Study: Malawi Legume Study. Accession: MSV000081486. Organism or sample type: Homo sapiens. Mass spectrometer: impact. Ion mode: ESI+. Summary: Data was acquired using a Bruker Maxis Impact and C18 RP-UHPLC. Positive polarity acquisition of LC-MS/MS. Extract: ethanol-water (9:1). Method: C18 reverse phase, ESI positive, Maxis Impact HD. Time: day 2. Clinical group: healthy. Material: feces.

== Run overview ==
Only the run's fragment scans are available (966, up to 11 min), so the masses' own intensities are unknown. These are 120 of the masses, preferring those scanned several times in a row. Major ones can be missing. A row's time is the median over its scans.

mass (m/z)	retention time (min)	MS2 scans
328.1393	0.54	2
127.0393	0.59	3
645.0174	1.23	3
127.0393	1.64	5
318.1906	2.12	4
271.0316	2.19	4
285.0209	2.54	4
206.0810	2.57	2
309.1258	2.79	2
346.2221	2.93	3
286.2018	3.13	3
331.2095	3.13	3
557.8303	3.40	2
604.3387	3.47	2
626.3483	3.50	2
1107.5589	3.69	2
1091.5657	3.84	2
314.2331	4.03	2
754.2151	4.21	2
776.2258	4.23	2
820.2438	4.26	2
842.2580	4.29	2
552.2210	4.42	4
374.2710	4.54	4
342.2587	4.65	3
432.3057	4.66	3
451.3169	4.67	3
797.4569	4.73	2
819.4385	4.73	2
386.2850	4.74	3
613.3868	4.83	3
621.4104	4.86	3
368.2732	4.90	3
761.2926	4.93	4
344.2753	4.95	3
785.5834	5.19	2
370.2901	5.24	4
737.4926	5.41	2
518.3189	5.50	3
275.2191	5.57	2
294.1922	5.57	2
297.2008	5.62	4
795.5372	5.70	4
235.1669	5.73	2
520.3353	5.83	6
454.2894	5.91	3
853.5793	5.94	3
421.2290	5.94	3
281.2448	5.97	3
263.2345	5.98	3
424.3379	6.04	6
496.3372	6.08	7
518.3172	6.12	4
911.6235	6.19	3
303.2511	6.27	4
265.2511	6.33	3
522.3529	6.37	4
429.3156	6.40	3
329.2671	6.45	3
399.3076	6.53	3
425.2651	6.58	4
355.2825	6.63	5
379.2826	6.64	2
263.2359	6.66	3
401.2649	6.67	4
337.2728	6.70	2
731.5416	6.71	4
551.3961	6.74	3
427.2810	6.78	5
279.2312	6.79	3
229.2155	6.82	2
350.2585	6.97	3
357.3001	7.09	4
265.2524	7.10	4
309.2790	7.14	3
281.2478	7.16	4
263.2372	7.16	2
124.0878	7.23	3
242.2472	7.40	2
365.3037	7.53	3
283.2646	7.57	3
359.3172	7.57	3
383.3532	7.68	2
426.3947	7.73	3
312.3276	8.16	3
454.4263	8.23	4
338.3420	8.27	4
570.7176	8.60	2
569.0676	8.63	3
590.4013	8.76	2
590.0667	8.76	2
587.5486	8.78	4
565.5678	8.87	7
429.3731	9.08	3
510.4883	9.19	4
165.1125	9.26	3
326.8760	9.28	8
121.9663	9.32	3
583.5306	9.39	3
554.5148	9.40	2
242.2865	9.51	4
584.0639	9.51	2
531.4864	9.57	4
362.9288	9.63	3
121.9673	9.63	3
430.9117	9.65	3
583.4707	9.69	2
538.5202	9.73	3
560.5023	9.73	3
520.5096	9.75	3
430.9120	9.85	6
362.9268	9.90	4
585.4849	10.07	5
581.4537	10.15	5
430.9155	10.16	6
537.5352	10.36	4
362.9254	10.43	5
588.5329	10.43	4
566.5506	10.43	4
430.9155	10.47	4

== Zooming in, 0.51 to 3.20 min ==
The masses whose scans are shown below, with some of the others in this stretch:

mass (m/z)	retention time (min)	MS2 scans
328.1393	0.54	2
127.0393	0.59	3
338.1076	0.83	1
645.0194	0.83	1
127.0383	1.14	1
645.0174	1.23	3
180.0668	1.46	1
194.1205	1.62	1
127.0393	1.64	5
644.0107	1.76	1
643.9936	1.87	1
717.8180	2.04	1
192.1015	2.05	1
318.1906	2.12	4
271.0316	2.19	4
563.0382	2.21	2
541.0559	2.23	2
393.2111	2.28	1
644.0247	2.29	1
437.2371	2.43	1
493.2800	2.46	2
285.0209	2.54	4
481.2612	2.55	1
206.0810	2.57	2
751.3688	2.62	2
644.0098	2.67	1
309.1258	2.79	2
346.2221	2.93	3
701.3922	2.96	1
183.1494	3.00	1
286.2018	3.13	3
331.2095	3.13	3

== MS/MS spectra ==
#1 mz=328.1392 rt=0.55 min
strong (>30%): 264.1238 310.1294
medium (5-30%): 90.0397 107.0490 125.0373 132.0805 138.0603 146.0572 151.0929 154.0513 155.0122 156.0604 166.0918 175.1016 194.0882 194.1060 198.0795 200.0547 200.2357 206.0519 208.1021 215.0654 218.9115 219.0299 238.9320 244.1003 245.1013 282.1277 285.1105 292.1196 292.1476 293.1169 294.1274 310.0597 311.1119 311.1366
Likely formula C15H21NO7 ([M+H]+, ion C15H22NO7+). This scan alone may not settle the call. (p = 0.77).
Possible structures for C15H21NO7 [M+H]+ (probability): O=CC(NC(Cc1ccccc1)C(=O)O)C(O)C(O)C(O)CO (0.31); NC(Cc1ccccc1)C(=O)OCC1OC(O)(CO)C(O)C1O (0.03); other (0.66)
Annotated peaks: m/z 311.1119 C15H19O7+ (NH3 lost); m/z 310.1294 C15H20NO6+ (H2O lost); m/z 292.1196 C15H18NO5+ (2 H2O lost); m/z 264.1238 C14H18NO4+ (CH2O2 + H2O lost); m/z 245.1013 C11H17O6+ (C4H5NO lost); m/z 200.0547 C8H10NO5+; m/z 154.0513 C7H8NO3+; m/z 132.0805 C9H10N+; m/z 107.0490 C7H7O+

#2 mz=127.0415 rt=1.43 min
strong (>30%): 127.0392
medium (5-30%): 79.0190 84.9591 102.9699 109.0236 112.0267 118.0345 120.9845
Reads as inorganic or metal-containing ion. (p = 0.80)

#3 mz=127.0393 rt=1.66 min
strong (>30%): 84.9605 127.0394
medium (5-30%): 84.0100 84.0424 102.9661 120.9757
Tentative composition C6H7O3+. This scan alone may not settle the call.

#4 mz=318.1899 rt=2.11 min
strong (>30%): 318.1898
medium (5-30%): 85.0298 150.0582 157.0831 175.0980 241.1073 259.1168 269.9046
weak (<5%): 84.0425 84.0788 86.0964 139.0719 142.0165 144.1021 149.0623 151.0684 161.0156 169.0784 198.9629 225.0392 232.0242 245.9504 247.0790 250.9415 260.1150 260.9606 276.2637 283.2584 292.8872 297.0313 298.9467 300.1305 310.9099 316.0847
Tentative composition C15H28NO6+.

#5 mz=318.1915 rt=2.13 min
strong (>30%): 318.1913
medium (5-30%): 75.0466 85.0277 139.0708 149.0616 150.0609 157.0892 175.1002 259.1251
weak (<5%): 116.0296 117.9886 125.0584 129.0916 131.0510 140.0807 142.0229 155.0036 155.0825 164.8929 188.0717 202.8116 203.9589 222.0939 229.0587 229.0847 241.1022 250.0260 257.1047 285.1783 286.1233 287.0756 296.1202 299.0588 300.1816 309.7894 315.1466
Tentative composition C15H28NO6+. This scan alone may not settle the call.

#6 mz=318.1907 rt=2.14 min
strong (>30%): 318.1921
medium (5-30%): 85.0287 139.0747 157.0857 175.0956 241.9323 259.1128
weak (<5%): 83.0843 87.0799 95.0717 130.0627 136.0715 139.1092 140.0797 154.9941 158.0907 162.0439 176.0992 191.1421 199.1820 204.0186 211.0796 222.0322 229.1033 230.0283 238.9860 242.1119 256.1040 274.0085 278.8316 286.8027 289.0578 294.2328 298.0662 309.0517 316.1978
Tentatively the lipid CAR 8:1;O2 (C15H27NO6, [M+H]+).

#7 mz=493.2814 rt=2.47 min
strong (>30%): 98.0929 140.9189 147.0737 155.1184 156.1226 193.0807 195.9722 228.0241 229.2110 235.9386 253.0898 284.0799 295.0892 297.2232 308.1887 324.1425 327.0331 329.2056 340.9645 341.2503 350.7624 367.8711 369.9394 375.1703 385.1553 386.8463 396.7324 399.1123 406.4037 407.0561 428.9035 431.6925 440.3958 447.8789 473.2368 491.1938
Ion formula C28H37N4O4+; adduct and structure open. This scan alone may not settle the call.

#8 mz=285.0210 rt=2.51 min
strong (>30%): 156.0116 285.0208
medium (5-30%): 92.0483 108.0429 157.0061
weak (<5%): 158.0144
[M+H]+ of C10H9ClN4O2S; best candidate, uncertain: Sulfachloropyridazine, Nc1ccc(S(=O)(=O)Nc2ccc(Cl)nn2)cc1. (p = 0.60).
Possible structures for C10H9ClN4O2S [M+H]+ (probability): Sulfachloropyridazine, Nc1ccc(S(=O)(=O)Nc2ccc(Cl)nn2)cc1 (0.60); other (0.40)
Annotated peaks: m/z 285.0208 precursor; m/z 156.0116 C6H6NO2S+; m/z 92.0483 C6H6N+

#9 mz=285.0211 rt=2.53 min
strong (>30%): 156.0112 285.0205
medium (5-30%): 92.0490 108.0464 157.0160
[M+H]+ of C10H9ClN4O2S, probably Sulfachloropyridazine, Nc1ccc(S(=O)(=O)Nc2ccc(Cl)nn2)cc1. (p = 0.88).
Possible structures for C10H9ClN4O2S [M+H]+ (probability): Sulfachloropyridazine, Nc1ccc(S(=O)(=O)Nc2ccc(Cl)nn2)cc1 (0.88); Sulfaclozine, Nc1ccc(S(=O)(=O)Nc2cncc(Cl)n2)cc1 (0.04); other (0.08)
Annotated peaks: m/z 285.0205 precursor; m/z 156.0112 C6H6NO2S+ from *S(=O)(=O)c1ccc(N)cc1; m/z 92.0490 C6H6N+ from *c1ccc(N)cc1

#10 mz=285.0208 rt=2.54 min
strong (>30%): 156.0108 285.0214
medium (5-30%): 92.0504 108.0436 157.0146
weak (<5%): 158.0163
[M+H]+ of C10H9ClN4O2S, probably Sulfachloropyridazine, Nc1ccc(S(=O)(=O)Nc2ccc(Cl)nn2)cc1. (p = 0.87). Likely class: Benzene and substituted derivatives.
Possible structures for C10H9ClN4O2S [M+H]+ (probability): Sulfachloropyridazine, Nc1ccc(S(=O)(=O)Nc2ccc(Cl)nn2)cc1 (0.87); Sulfaclozine, Nc1ccc(S(=O)(=O)Nc2cncc(Cl)n2)cc1 (0.04); other (0.09)
Annotated peaks: m/z 285.0214 precursor; m/z 156.0108 C6H6NO2S+ from *S(=O)(=O)c1ccc(N)cc1; m/z 108.0436 C6H6NO+; m/z 92.0504 C6H6N+ from *c1ccc(N)cc1

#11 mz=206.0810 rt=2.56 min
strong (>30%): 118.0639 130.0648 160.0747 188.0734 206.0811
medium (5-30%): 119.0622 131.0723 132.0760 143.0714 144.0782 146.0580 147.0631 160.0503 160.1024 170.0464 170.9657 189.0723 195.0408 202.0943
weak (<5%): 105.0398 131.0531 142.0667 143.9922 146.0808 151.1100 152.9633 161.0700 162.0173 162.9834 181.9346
[M+H]+ of C11H11NO3; best candidate, uncertain: Indolelactic acid, O=C(O)C(O)Cc1c[nH]c2ccccc12. (p = 0.62). Likely class: Indoles and derivatives.
Possible structures for C11H11NO3 [M+H]+ (probability): Indolelactic acid, O=C(O)C(O)Cc1c[nH]c2ccccc12 (0.62); 2-hydroxy-3-(1H-indol-7-yl)propanoic acid, O=C(O)C(O)Cc1cccc2cc[nH]c12 (0.10); other (0.28)
Annotated peaks: m/z 206.0811 precursor; m/z 160.0747 C10H10NO+ (CH2O2 lost); m/z 146.0580 C9H8NO+ (C2H4O2 lost); m/z 142.0667 C10H8N+ (CH2O2 + H2O lost); m/z 130.0648 C9H8N+ (C2H4O3 lost); m/z 118.0639 C8H8N+ (C3H4O3 lost)

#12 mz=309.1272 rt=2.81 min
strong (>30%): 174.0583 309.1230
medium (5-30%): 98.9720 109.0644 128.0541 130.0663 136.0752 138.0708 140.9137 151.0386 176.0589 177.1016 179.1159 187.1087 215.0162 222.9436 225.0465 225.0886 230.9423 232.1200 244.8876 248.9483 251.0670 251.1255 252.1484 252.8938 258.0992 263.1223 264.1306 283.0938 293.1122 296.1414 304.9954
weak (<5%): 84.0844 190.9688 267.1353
[M+H]+ of C15H20N2O3S, probably benzylpenilloic acid, CC1(C)SC(CNC(=O)Cc2ccccc2)NC1C(=O)O. (p = 0.70).
Possible structures for C15H20N2O3S [M+H]+ (probability): benzylpenilloic acid, CC1(C)SC(CNC(=O)Cc2ccccc2)NC1C(=O)O (0.70); other (0.30)
Annotated peaks: m/z 309.1230 precursor; m/z 263.1223 C14H19N2OS+ (CH2O2 lost); m/z 225.0886 C15H13O2+; m/z 225.0465 C13H9N2S+; m/z 187.1087 C8H15N2O3+; m/z 179.1159 C10H15N2O+; m/z 177.1016 C10H13N2O+; m/z 174.0583 C7H12NO2S+ from *CC1NC(C(=O)O)C(C)(C)S1; m/z 151.0386 C8H7O3+; m/z 136.0752 C8H10NO+ from *NC(=O)Cc1ccccc1; m/z 130.0663 C9H8N+; m/z 128.0541 C6H10NS+; m/z 109.0644 C7H9O+

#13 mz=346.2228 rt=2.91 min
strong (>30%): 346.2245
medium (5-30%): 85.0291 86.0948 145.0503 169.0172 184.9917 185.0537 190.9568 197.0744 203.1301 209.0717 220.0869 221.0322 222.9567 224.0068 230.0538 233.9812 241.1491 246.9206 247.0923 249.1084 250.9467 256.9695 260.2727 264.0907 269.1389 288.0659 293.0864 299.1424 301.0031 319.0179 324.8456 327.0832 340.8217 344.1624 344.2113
Tentative composition C17H32NO6+. This scan alone may not settle the call.

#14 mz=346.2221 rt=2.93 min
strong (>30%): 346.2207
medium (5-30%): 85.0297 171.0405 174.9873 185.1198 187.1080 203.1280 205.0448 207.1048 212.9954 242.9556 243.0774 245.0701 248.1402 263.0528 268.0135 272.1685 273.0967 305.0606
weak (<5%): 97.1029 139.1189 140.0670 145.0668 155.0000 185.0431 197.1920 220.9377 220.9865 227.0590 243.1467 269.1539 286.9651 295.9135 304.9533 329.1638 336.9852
Tentative composition C17H32NO6+. This scan alone may not settle the call.

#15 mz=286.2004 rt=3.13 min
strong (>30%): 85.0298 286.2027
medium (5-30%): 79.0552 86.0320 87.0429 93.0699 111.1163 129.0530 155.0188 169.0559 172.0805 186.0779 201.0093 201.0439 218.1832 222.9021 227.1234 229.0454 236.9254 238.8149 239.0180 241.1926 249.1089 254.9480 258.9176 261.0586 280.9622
Tentative composition C15H28NO4+.

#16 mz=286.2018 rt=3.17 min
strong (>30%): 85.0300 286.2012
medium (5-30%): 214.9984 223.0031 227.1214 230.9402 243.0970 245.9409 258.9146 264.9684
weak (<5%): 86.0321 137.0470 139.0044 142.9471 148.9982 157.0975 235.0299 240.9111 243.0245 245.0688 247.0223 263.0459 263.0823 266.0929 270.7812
Ion formula C15H28NO4+; adduct and structure open. This scan alone may not settle the call. (p = 0.95).
Annotated peaks: m/z 286.2012 precursor; m/z 85.0300 C4H5O2+

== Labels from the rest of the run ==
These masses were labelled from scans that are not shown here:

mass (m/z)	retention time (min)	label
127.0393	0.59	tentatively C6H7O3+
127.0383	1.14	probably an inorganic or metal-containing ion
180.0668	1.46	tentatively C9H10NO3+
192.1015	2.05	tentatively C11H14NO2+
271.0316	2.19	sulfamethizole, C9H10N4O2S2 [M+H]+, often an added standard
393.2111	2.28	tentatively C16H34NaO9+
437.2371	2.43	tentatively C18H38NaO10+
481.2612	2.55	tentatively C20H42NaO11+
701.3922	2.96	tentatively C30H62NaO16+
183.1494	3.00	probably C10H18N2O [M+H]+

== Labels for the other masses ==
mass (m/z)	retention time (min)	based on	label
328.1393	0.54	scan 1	probably C15H21NO7 [M+H]+
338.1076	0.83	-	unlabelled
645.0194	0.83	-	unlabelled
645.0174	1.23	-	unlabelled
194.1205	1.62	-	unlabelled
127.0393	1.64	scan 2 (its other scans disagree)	probably an inorganic or metal-containing ion
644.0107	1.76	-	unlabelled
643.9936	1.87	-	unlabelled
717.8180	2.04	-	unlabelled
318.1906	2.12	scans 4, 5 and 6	tentatively CAR 8:1;O2, C15H27NO6 [M+H]+
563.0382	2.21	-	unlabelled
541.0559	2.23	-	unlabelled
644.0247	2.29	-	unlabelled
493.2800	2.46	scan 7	probably C28H37N4O4+
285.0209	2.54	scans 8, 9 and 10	likely Sulfachloropyridazine, C10H9ClN4O2S [M+H]+, often an added standard
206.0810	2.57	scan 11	tentatively Indolelactic acid, C11H11NO3 [M+H]+
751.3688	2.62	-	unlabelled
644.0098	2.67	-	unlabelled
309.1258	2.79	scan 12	likely benzylpenilloic acid, C15H20N2O3S [M+H]+
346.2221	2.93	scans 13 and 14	tentatively C17H32NO6+
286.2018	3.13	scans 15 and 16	tentatively C15H28NO4+
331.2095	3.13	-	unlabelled